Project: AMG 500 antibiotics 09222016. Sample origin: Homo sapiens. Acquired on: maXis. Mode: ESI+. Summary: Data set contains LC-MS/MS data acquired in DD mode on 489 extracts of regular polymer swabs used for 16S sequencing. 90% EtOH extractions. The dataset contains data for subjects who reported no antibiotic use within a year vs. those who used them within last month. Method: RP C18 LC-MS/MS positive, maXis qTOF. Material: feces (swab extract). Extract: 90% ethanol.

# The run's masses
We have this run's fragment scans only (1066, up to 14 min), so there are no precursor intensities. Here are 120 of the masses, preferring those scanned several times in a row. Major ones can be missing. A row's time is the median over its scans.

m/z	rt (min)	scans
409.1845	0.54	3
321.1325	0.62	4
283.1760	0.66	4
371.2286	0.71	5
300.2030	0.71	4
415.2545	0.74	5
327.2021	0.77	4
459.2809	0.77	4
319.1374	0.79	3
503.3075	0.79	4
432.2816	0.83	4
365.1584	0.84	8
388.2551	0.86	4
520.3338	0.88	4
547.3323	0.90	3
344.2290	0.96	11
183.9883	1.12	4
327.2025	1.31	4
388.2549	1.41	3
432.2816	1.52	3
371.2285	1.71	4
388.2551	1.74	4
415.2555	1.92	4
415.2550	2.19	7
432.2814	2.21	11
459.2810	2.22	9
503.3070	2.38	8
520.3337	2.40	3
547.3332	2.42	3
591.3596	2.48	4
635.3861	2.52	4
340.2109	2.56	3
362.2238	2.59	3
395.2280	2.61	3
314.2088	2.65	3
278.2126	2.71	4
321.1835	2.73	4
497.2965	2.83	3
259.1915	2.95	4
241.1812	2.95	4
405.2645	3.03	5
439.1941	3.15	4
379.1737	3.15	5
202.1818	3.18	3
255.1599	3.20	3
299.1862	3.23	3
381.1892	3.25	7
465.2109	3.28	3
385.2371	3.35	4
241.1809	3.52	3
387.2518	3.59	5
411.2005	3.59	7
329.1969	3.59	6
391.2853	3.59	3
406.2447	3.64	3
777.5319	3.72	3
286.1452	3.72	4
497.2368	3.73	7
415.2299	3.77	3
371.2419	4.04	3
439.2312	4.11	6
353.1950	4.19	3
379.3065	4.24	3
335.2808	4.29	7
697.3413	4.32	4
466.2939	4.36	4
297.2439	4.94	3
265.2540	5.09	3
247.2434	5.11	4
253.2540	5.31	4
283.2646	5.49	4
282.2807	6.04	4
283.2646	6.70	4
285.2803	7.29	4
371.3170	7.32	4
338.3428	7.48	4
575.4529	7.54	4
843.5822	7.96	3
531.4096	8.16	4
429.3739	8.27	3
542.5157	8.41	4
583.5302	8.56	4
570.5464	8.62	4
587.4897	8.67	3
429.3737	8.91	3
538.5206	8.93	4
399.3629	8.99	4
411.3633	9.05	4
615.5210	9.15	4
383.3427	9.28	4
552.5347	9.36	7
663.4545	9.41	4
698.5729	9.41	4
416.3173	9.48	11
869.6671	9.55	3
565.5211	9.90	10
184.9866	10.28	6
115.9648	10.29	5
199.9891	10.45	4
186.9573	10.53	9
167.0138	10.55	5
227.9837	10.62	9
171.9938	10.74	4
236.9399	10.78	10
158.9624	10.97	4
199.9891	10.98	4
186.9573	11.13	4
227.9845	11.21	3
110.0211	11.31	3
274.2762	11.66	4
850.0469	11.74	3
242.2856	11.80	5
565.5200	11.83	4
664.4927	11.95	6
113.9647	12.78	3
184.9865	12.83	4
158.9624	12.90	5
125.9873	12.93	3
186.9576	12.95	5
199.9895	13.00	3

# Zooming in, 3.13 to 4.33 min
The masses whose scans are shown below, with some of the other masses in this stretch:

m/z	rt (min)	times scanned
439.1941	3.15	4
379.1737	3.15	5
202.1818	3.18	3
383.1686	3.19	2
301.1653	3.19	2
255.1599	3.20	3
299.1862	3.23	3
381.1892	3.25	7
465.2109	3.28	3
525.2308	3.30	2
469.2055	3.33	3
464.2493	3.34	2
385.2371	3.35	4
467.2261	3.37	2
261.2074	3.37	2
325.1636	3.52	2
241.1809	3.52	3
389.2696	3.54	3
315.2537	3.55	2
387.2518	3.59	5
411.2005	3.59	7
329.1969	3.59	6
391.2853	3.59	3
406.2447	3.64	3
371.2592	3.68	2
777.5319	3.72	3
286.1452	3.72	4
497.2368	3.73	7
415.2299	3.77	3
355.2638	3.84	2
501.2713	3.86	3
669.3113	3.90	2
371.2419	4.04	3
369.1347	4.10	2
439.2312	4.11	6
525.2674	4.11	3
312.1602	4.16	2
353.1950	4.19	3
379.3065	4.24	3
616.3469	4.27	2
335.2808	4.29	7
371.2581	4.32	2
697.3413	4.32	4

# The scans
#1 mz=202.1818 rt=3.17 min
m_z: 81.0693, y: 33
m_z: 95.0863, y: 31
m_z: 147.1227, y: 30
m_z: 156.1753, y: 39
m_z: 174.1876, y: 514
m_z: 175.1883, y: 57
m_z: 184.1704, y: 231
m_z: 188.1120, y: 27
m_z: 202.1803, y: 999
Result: Ion C11H24NO2+, likely [M+H]+ of C11H23NO2; structure open.
Candidates for C11H23NO2 [M+H]+, with the chance of each:
CCCCCCCCN(C=O)CCO (in silico) 0.18
other 0.82
Peak assignments:
m/z 81.0693 C6H9+
m/z 95.0863 C7H11+
m/z 156.1753 C10H22N+ (loss of CH2O2)
m/z 174.1876 C10H24NO+ (loss of CO)
m/z 184.1704 C11H22NO+ (loss of H2O)
m/z 202.1803 C11H24NO2+ (precursor)

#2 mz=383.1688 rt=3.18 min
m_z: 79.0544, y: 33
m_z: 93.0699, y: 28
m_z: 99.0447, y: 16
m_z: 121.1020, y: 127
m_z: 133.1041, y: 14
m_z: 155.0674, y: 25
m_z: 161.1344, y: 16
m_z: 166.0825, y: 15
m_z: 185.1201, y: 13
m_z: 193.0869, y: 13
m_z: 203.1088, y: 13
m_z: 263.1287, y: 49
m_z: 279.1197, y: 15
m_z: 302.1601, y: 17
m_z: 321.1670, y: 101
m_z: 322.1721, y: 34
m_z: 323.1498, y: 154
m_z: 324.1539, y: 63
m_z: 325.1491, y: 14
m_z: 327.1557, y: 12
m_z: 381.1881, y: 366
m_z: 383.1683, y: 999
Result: Ion C17H28NaO8+, likely [M+Na]+ of C17H28O8; structure open. Class: Carboxylic acids and derivatives.
Candidates for C17H28O8 [M+Na]+, with the chance of each:
4,6,8-triacetyloxynonan-2-yl acetate, CC(=O)OC(C)CC(CC(CC(C)OC(C)=O)OC(C)=O)OC(C)=O 0.25
[5-acetyloxy-3,3-bis(2-acetyloxyethyl)pentyl] acetate, CC(=O)OCCC(CCOC(C)=O)(CCOC(C)=O)CCOC(C)=O 0.23
[(2R,3R,4R,5S)-3,4,5-triacetyloxynonan-2-yl] acetate, CCCCC(OC(C)=O)C(OC(C)=O)C(OC(C)=O)C(C)OC(C)=O 0.08
other 0.44
Peak assignments:
m/z 79.0544 C6H7+
m/z 93.0699 C7H9+
m/z 99.0447 C5H7O2+
m/z 121.1020 C9H13+
m/z 161.1344 C12H17+
m/z 321.1670 C16H26NaO5+ (loss of CH2O3)
m/z 383.1683 C17H28NaO8+ (precursor)

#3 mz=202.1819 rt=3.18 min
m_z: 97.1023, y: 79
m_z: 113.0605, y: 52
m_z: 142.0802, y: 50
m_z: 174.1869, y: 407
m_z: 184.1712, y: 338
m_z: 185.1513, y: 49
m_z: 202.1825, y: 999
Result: Composition C11H24NO2+; not identified further.
Peak assignments:
m/z 97.1023 C7H13+
m/z 174.1869 C10H24NO+ (loss of CO)
m/z 184.1712 C11H22NO+ (loss of H2O)
m/z 202.1825 C11H24NO2+ (precursor)

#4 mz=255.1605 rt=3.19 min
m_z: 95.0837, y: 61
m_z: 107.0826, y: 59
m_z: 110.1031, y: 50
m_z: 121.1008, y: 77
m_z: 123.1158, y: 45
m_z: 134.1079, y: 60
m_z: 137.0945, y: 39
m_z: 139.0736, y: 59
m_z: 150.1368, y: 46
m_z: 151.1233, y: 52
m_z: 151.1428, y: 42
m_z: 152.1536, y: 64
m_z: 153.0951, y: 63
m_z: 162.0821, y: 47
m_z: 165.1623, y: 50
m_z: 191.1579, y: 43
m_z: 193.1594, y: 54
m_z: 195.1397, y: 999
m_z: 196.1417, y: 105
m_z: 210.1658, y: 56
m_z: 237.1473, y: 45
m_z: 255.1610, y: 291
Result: Best ion formula, uncertain: C14H23O4+.
Peak assignments:
m/z 121.1008 C9H13+
m/z 193.1594 C13H21O+ (loss of CH2O3)
m/z 195.1397 C12H19O2+ (loss of C2H4O2)
m/z 255.1610 C14H23O4+ (precursor)

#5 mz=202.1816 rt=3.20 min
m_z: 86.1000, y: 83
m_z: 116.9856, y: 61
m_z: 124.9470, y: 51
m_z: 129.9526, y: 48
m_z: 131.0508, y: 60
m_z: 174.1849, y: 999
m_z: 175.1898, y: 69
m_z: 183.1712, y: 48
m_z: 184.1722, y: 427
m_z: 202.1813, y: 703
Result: Composition C11H24NO2+; not identified further. This scan alone may not settle the call.

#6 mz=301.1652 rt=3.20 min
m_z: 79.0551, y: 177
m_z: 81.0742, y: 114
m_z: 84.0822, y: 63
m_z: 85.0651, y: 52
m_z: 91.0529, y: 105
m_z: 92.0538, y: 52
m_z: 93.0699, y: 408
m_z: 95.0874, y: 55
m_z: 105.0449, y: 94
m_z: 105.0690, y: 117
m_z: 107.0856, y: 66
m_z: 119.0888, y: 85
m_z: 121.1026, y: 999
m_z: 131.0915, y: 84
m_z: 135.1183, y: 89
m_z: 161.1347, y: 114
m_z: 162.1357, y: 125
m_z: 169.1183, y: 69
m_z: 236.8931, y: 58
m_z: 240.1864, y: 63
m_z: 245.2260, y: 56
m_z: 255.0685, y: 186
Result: Best ion formula, uncertain: C15H25O6+. This scan alone may not settle the call.
Peak assignments:
m/z 79.0551 C6H7+
m/z 85.0651 C5H9O+
m/z 93.0699 C7H9+
m/z 107.0856 C8H11+
m/z 121.1026 C9H13+
m/z 135.1183 C10H15+
m/z 161.1347 C12H17+

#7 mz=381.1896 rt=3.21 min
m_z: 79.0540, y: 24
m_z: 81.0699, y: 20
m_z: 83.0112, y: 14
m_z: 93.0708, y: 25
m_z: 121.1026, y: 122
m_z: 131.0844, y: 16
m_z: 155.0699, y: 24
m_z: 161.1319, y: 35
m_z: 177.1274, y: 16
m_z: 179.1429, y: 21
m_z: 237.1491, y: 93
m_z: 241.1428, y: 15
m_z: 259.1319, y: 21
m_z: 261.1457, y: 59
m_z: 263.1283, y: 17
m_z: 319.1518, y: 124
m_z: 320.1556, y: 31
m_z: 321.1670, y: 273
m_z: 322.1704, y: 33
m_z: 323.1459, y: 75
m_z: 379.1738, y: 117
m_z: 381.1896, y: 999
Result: Ion C18H30NaO7+, likely [M+Na]+ of C18H30O7; structure open.
Candidates for C18H30O7 [M+Na]+, with the chance of each:
2-[6-(2,4-diacetyloxybutyl)-3-methyloxan-2-yl]ethyl acetate, CC(=O)OCCC(CC1CCC(C)C(CCOC(C)=O)O1)OC(C)=O 0.16
other 0.84
Peak assignments:
m/z 79.0540 C6H7+
m/z 81.0699 C6H9+
m/z 83.0112 C2H4NaO2+
m/z 93.0708 C7H9+
m/z 121.1026 C9H13+
m/z 155.0699 C6H12NaO3+
m/z 241.1428 C11H22NaO4+
m/z 259.1319 C14H20NaO3+
m/z 319.1518 C16H24NaO5+ (loss of C2H6O2)
m/z 321.1670 C16H26NaO5+ (loss of C2H4O2)
m/z 381.1896 C18H30NaO7+ (precursor)

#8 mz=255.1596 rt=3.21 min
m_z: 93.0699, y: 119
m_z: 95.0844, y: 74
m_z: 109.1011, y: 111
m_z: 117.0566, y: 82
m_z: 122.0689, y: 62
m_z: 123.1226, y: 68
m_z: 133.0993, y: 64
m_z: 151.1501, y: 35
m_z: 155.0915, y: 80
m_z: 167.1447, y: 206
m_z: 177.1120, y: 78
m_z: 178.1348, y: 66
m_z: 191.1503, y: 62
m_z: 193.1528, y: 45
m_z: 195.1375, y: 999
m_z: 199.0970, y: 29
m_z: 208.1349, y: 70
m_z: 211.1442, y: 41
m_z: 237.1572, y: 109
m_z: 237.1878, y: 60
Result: Best ion formula, uncertain: C14H23O4+. This scan alone may not settle the call.

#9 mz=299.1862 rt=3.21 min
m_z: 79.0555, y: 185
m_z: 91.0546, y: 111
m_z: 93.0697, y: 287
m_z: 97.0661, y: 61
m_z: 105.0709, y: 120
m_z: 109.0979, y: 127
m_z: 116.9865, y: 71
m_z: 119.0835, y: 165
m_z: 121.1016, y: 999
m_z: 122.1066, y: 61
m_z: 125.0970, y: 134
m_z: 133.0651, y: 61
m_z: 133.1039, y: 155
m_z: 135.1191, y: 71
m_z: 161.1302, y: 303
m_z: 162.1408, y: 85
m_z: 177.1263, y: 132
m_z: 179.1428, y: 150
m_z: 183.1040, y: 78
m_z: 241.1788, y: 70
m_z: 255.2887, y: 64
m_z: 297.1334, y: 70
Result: Best ion formula, uncertain: C16H27O5+. This scan alone may not settle the call.
Candidates for C16H26O5 [M+H]+, with the chance of each:
Artemether, COC1OC2OC3(C)CCC4C(C)CCC(C1C)C24OO3 0.27
COC1OC(OC(C)=O)C23OCCC2C(C)CCC3C1C 0.13
CC(=O)OCCCC(=O)C1(C)CC(OC(C)=O)CC1(C)C 0.12
other 0.48
Peak assignments:
m/z 79.0555 C6H7+
m/z 91.0546 C7H7+
m/z 93.0697 C7H9+
m/z 97.0661 C6H9O+
m/z 105.0709 C8H9+
m/z 121.1016 C9H13+
m/z 125.0970 C8H13O+
m/z 133.0651 C9H9O+
m/z 183.1040 C10H15O3+

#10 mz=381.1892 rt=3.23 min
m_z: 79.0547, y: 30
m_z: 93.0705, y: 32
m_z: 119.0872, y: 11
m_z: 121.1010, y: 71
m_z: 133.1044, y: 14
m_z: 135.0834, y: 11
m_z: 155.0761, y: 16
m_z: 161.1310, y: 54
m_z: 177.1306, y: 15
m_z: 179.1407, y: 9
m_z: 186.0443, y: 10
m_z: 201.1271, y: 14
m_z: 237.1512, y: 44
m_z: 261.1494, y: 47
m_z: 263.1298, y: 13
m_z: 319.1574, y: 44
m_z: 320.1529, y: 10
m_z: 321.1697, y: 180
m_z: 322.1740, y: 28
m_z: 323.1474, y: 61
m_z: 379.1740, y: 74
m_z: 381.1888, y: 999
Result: Ion C18H30NaO7+, likely [M+Na]+ of C18H30O7; structure open.
Candidates for C18H30O7 [M+Na]+, with the chance of each:
2-[6-(2,4-diacetyloxybutyl)-3-methyloxan-2-yl]ethyl acetate, CC(=O)OCCC(CC1CCC(C)C(CCOC(C)=O)O1)OC(C)=O 0.16
other 0.84
Peak assignments:
m/z 79.0547 C6H7+
m/z 93.0705 C7H9+
m/z 119.0872 C9H11+
m/z 121.1010 C9H13+
m/z 179.1407 C10H20NaO+
m/z 201.1271 C12H18NaO+
m/z 237.1512 C14H21O3+
m/z 263.1298 C15H19O4+
m/z 321.1697 C16H26NaO5+ (loss of C2H4O2)
m/z 323.1474 C15H24NaO6+ (loss of C3H6O)
m/z 381.1888 C18H30NaO7+ (precursor)

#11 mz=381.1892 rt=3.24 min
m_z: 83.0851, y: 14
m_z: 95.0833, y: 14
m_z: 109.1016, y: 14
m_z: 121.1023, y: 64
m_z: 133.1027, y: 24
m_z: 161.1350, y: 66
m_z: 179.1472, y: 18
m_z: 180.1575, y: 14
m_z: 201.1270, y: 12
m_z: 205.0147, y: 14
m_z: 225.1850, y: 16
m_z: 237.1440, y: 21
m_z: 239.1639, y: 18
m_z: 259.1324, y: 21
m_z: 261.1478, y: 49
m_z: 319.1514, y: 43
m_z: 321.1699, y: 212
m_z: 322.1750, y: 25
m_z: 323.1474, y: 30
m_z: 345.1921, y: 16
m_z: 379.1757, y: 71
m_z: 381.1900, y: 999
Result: Best ion formula, uncertain: C18H30NaO7+.
Peak assignments:
m/z 83.0851 C6H11+
m/z 109.1016 C8H13+
m/z 121.1023 C9H13+
m/z 133.1027 C10H13+
m/z 201.1270 C12H18NaO+
m/z 259.1324 C14H20NaO3+
m/z 261.1478 C14H22NaO3+
m/z 319.1514 C16H24NaO5+ (loss of C2H6O2)
m/z 321.1699 C16H26NaO5+ (loss of C2H4O2)
m/z 323.1474 C15H24NaO6+ (loss of C3H6O)
m/z 381.1900 C18H30NaO7+ (precursor)

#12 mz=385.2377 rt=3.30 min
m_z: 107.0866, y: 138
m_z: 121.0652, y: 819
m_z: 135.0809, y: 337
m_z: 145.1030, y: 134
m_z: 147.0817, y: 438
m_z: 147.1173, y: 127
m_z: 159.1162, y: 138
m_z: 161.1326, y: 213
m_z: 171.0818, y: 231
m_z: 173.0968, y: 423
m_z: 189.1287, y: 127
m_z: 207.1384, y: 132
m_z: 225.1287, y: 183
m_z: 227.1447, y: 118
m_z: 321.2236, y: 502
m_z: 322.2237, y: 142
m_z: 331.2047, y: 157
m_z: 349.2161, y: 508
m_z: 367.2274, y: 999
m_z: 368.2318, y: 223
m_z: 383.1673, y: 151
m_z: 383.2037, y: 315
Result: Composition C24H33O4+; not identified further.
Peak assignments:
m/z 107.0866 C8H11+
m/z 121.0652 C8H9O+
m/z 135.0809 C9H11O+
m/z 145.1030 C11H13+
m/z 147.0817 C10H11O+
m/z 147.1173 C11H15+
m/z 161.1326 C12H17+
m/z 171.0818 C12H11O+
m/z 173.0968 C12H13O+
m/z 189.1287 C13H17O+
m/z 207.1384 C13H19O2+
m/z 225.1287 C16H17O+
m/z 227.1447 C16H19O+
m/z 321.2236 C23H29O+ (loss of CH2O2 + H2O)
m/z 349.2161 C24H29O2+ (loss of 2 H2O)
m/z 367.2274 C24H31O3+ (loss of H2O)

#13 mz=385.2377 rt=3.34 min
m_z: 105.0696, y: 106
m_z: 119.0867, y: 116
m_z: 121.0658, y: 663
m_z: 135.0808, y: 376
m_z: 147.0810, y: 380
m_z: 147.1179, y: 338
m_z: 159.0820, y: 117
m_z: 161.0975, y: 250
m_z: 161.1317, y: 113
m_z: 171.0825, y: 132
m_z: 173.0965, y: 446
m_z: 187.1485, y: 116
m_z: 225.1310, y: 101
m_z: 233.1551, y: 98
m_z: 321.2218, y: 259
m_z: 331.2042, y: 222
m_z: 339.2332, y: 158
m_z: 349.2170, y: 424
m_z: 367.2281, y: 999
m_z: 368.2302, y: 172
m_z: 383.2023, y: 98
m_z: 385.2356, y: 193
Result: Composition C24H33O4+; not identified further.
Peak assignments:
m/z 105.0696 C8H9+
m/z 119.0867 C9H11+
m/z 121.0658 C8H9O+
m/z 135.0808 C9H11O+
m/z 147.0810 C10H11O+
m/z 147.1179 C11H15+
m/z 159.0820 C11H11O+
m/z 161.0975 C11H13O+
m/z 171.0825 C12H11O+
m/z 173.0965 C12H13O+
m/z 187.1485 C14H19+
m/z 233.1551 C15H21O2+
m/z 321.2218 C23H29O+ (loss of CH2O2 + H2O)
m/z 339.2332 C23H31O2+ (loss of CH2O2)
m/z 349.2170 C24H29O2+ (loss of 2 H2O)
m/z 367.2281 C24H31O3+ (loss of H2O)
m/z 385.2356 C24H33O4+ (precursor)

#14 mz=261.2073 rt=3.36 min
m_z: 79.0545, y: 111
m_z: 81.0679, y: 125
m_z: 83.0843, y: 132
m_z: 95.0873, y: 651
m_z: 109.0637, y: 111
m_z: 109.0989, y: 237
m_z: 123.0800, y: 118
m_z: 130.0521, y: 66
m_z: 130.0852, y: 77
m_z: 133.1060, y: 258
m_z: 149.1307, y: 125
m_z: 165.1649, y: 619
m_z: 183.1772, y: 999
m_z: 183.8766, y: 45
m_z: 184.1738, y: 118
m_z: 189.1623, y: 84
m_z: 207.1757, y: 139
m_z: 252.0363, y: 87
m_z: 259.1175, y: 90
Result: Best ion formula, uncertain: C14H29O4+. Another ion of the same compound would help confirm this.

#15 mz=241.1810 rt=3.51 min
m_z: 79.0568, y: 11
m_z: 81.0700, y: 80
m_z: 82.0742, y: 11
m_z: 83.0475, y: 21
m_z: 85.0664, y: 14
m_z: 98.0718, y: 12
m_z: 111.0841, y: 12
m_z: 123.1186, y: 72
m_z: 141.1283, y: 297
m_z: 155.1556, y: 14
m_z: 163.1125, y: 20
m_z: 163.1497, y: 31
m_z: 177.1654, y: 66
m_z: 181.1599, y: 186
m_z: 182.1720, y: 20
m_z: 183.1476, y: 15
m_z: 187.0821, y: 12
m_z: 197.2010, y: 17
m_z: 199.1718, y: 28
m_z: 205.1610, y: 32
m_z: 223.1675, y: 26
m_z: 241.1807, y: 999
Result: Composition C14H25O3+; not identified further.
Peak assignments:
m/z 81.0700 C6H9+
m/z 85.0664 C5H9O+
m/z 123.1186 C9H15+
m/z 141.1283 C9H17O+
m/z 163.1125 C11H15O+
m/z 163.1497 C12H19+ (loss of C2H6O3)
m/z 177.1654 C13H21+ (loss of CH2O2 + H2O)
m/z 181.1599 C12H21O+ (loss of C2H4O2)
m/z 199.1718 C12H23O2+ (loss of C2H2O)
m/z 205.1610 C14H21O+ (loss of 2 H2O)
m/z 241.1807 C14H25O3+ (precursor)

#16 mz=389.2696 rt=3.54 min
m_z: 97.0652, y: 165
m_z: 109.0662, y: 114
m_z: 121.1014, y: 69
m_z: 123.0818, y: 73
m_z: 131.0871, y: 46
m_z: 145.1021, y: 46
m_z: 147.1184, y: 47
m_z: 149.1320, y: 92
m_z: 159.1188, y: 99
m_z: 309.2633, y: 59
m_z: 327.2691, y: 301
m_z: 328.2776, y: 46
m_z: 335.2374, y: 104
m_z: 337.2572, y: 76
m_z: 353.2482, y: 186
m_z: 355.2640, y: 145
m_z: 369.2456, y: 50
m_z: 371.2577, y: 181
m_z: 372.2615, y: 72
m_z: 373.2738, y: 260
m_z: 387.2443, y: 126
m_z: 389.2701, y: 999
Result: Composition C24H37O4+; not identified further. Class: Steroids and steroid derivatives.
Peak assignments:
m/z 97.0652 C6H9O+
m/z 109.0662 C7H9O+
m/z 121.1014 C9H13+
m/z 123.0818 C8H11O+
m/z 131.0871 C10H11+
m/z 145.1021 C11H13+
m/z 147.1184 C11H15+
m/z 159.1188 C12H15+
m/z 327.2691 C23H35O+ (loss of CH2O3)
m/z 328.2776 C23H36O+•
m/z 335.2374 C24H31O+ (loss of 3 H2O)
m/z 353.2482 C24H33O2+ (loss of 2 H2O)
m/z 371.2577 C24H35O3+ (loss of H2O)
m/z 389.2701 C24H37O4+ (precursor)

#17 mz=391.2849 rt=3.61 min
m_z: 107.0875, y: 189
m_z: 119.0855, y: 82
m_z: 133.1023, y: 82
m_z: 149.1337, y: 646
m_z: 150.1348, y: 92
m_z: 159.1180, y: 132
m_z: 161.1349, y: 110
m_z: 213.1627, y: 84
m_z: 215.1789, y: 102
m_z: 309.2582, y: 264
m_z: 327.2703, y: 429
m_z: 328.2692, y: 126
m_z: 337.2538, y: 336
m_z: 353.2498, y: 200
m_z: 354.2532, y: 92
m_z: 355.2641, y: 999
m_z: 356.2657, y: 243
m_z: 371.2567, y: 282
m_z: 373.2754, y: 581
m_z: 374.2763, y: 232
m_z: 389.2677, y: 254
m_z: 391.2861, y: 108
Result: Ion C24H39O4+, likely [M+H]+ of C24H38O4; structure open. Class: Steroids and steroid derivatives.
Candidates for C24H38O4 [M+H]+, with the chance of each:
12-Ketolithocholic acid, CC(CCC(=O)O)C1CCC2C3CCC4CC(O)CCC4(C)C3CC(=O)C12C 0.20
3beta-Hydroxy-11-oxo-5beta-cholan-24-oic Acid, CC(CCC(=O)O)C1CCC2C3CCC4CC(O)CCC4(C)C3C(=O)CC12C 0.06
3a,7k-chenodeoxy-cholic-acid, CC(CCC(=O)O)C1CCC2C3C(=O)CC4CC(O)CCC4(C)C3CCC12C 0.06
7beta-Hydroxy-12-oxo-5beta-cholan-24-oic Acid, CC(CCC(=O)O)C1CCC2C3C(O)CC4CCCCC4(C)C3CC(=O)C12C 0.03
other 0.65
Peak assignments:
m/z 119.0855 C9H11+
m/z 133.1023 C10H13+
m/z 149.1337 C11H17+
m/z 159.1180 C12H15+
m/z 309.2582 C23H33+
m/z 327.2703 C23H35O+ (loss of CH2O2 + H2O)
m/z 337.2538 C24H33O+ (loss of 3 H2O)
m/z 355.2641 C24H35O2+ (loss of 2 H2O)
m/z 373.2754 C24H37O3+ (loss of H2O)
m/z 391.2861 C24H39O4+ (precursor)

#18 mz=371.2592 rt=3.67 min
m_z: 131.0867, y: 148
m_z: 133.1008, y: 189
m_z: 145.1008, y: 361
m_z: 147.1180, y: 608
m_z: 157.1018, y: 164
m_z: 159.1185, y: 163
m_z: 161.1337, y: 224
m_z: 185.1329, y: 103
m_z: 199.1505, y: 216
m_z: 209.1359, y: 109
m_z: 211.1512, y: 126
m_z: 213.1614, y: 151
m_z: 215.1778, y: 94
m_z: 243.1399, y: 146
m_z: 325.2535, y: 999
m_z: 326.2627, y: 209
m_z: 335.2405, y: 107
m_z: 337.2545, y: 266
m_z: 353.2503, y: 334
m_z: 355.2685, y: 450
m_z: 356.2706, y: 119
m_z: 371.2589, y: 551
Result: Composition C24H35O3+; not identified further. Class: Steroids and steroid derivatives.
Peak assignments:
m/z 131.0867 C10H11+
m/z 133.1008 C10H13+
m/z 147.1180 C11H15+
m/z 157.1018 C12H13+
m/z 159.1185 C12H15+
m/z 161.1337 C12H17+
m/z 185.1329 C14H17+
m/z 199.1505 C15H19+
m/z 243.1399 C16H19O2+
m/z 325.2535 C23H33O+ (loss of CH2O2)
m/z 326.2627 C23H34O+•
m/z 335.2405 C24H31O+ (loss of 2 H2O)
m/z 353.2503 C24H33O2+ (loss of H2O)
m/z 371.2589 C24H35O3+ (precursor)

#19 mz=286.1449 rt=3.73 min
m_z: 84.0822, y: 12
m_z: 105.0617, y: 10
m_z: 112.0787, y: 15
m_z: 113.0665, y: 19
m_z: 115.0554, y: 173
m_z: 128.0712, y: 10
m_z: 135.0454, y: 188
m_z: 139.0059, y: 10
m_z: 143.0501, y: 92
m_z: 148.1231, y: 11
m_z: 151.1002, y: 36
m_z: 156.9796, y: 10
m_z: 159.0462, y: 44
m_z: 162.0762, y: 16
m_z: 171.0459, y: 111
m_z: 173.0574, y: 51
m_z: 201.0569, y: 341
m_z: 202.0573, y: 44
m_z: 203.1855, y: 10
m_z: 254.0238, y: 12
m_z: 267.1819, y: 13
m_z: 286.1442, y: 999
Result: Level 3: C17H19NO3 | [M+H]+ | Piperine or isomer | O=C(C=CC=Cc1ccc2c(c1)OCO2)N1CCCCC1.
Peak assignments:
m/z 84.0822 C5H10N+
m/z 115.0554 C9H7+
m/z 135.0454 C8H7O2+
m/z 143.0501 C10H7O+
m/z 151.1002 C9H13NO+•
m/z 159.0462 C10H7O2+
m/z 171.0459 C11H7O2+
m/z 201.0569 C12H9O3+ (loss of C5H11N)
m/z 286.1442 C17H20NO3+ (precursor)

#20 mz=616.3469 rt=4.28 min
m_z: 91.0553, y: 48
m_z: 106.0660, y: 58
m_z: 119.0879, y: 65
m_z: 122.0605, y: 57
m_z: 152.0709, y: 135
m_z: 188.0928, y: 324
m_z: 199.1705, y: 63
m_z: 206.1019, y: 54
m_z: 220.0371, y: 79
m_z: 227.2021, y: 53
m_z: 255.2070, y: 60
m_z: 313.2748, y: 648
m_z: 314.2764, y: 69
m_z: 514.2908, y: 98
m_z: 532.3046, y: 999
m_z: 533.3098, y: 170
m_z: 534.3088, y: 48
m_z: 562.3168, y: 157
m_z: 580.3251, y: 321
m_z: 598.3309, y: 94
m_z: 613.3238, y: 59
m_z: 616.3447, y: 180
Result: Ion C27H55NO12P+, likely [M+H]+ of C27H54NO12P; structure open. Class: Glycerophospholipids.
Candidates for C27H54NO12P [M+H]+, with the chance of each:
CCCCCCCCCCCCCCCC(=O)OCC(O)COP(=O)(O)OCCNCC1(O)OCC(O)C(O)C1O 0.34
CCCCCCCCCCCCCCCC(=O)OC(CO)COP(=O)(O)OCCNCC1(O)OCC(O)C(O)C1O 0.12
other 0.54
Peak assignments:
m/z 91.0553 C7H7+
m/z 106.0660 C7H8N+
m/z 122.0605 C7H8NO+
m/z 152.0709 C8H10NO2+
m/z 188.0928 C8H14NO4+
m/z 199.1705 C12H23O2+
m/z 220.0371 C7H11NO5P+
m/z 227.2021 C14H27O2+
m/z 313.2748 C19H37O3+
m/z 532.3046 C26H47NO8P+
m/z 562.3168 C27H49NO9P+ (loss of 3 H2O)
m/z 580.3251 C27H51NO10P+ (loss of 2 H2O)
m/z 616.3447 C27H55NO12P+ (precursor)

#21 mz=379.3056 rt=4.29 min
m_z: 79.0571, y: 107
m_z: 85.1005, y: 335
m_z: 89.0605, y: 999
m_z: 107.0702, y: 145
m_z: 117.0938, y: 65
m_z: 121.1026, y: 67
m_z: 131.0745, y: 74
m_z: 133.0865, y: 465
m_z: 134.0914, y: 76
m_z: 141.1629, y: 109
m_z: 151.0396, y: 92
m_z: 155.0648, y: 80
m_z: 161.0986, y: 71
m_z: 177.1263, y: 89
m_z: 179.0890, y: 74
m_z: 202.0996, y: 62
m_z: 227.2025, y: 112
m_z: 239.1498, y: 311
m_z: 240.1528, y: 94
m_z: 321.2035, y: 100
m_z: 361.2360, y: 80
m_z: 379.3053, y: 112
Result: Best ion formula, uncertain: C20H43O6+.
Candidates for C20H42O6 [M+H]+, with the chance of each:
2-[2-[2-[2-(2-decoxyethoxy)ethoxy]ethoxy]ethoxy]ethanol, CCCCCCCCCCOCCOCCOCCOCCOCCO 0.38
other 0.62
Peak assignments:
m/z 85.1005 C6H13+
m/z 89.0605 C4H9O2+
m/z 107.0702 C4H11O3+
m/z 121.1026 C9H13+
m/z 133.0865 C6H13O3+
m/z 239.1498 C10H23O6+
m/z 379.3053 C20H43O6+ (precursor)

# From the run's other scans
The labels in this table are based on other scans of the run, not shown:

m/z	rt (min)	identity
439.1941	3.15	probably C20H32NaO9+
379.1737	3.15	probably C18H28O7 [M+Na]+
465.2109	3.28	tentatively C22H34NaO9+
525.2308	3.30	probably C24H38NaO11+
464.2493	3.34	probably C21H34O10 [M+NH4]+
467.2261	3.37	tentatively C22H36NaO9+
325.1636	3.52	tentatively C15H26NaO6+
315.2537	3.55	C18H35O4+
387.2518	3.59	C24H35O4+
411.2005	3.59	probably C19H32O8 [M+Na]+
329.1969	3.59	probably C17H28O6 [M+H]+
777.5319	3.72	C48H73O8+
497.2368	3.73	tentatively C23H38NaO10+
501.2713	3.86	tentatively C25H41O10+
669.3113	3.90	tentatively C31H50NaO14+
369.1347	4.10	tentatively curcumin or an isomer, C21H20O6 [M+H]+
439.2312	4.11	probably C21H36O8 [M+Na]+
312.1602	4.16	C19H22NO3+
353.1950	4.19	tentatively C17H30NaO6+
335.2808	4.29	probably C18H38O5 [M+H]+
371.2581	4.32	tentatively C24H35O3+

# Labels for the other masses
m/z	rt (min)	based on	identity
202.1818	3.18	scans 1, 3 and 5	probably C11H23NO2 [M+H]+
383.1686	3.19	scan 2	probably C17H28O8 [M+Na]+
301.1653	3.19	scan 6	tentatively C15H25O6+
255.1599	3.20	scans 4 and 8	tentatively C14H23O4+
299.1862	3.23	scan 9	tentatively C16H27O5+
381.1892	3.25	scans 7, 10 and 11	probably C18H30O7 [M+Na]+
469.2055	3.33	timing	probably [M+Na]+ of the molecule that gives 464.2493 (C21H34O10)
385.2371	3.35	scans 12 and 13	C24H33O4+
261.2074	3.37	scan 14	tentatively C14H29O4+
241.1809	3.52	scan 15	C14H25O3+
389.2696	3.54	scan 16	C24H37O4+
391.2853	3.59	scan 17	probably C24H38O4 [M+H]+
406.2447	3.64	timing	probably [M+NH4]+ of the molecule that gives 411.2005 (C19H32O8)
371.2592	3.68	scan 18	C24H35O3+
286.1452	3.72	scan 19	tentatively Piperine or an isomer, C17H19NO3 [M+H]+
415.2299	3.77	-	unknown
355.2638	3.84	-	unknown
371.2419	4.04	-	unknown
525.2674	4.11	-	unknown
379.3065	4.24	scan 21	tentatively C20H43O6+
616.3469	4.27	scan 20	probably C27H54NO12P [M+H]+
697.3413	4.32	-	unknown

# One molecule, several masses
- At 3.34 min, 2 masses probably come from one molecule, C21H34O10: 464.2493 [M+NH4]+ and 469.2055 [M+Na]+.
- At 3.59 min, 2 masses probably come from one molecule, C19H32O8: 411.2005 [M+Na]+ and 406.2447 [M+NH4]+.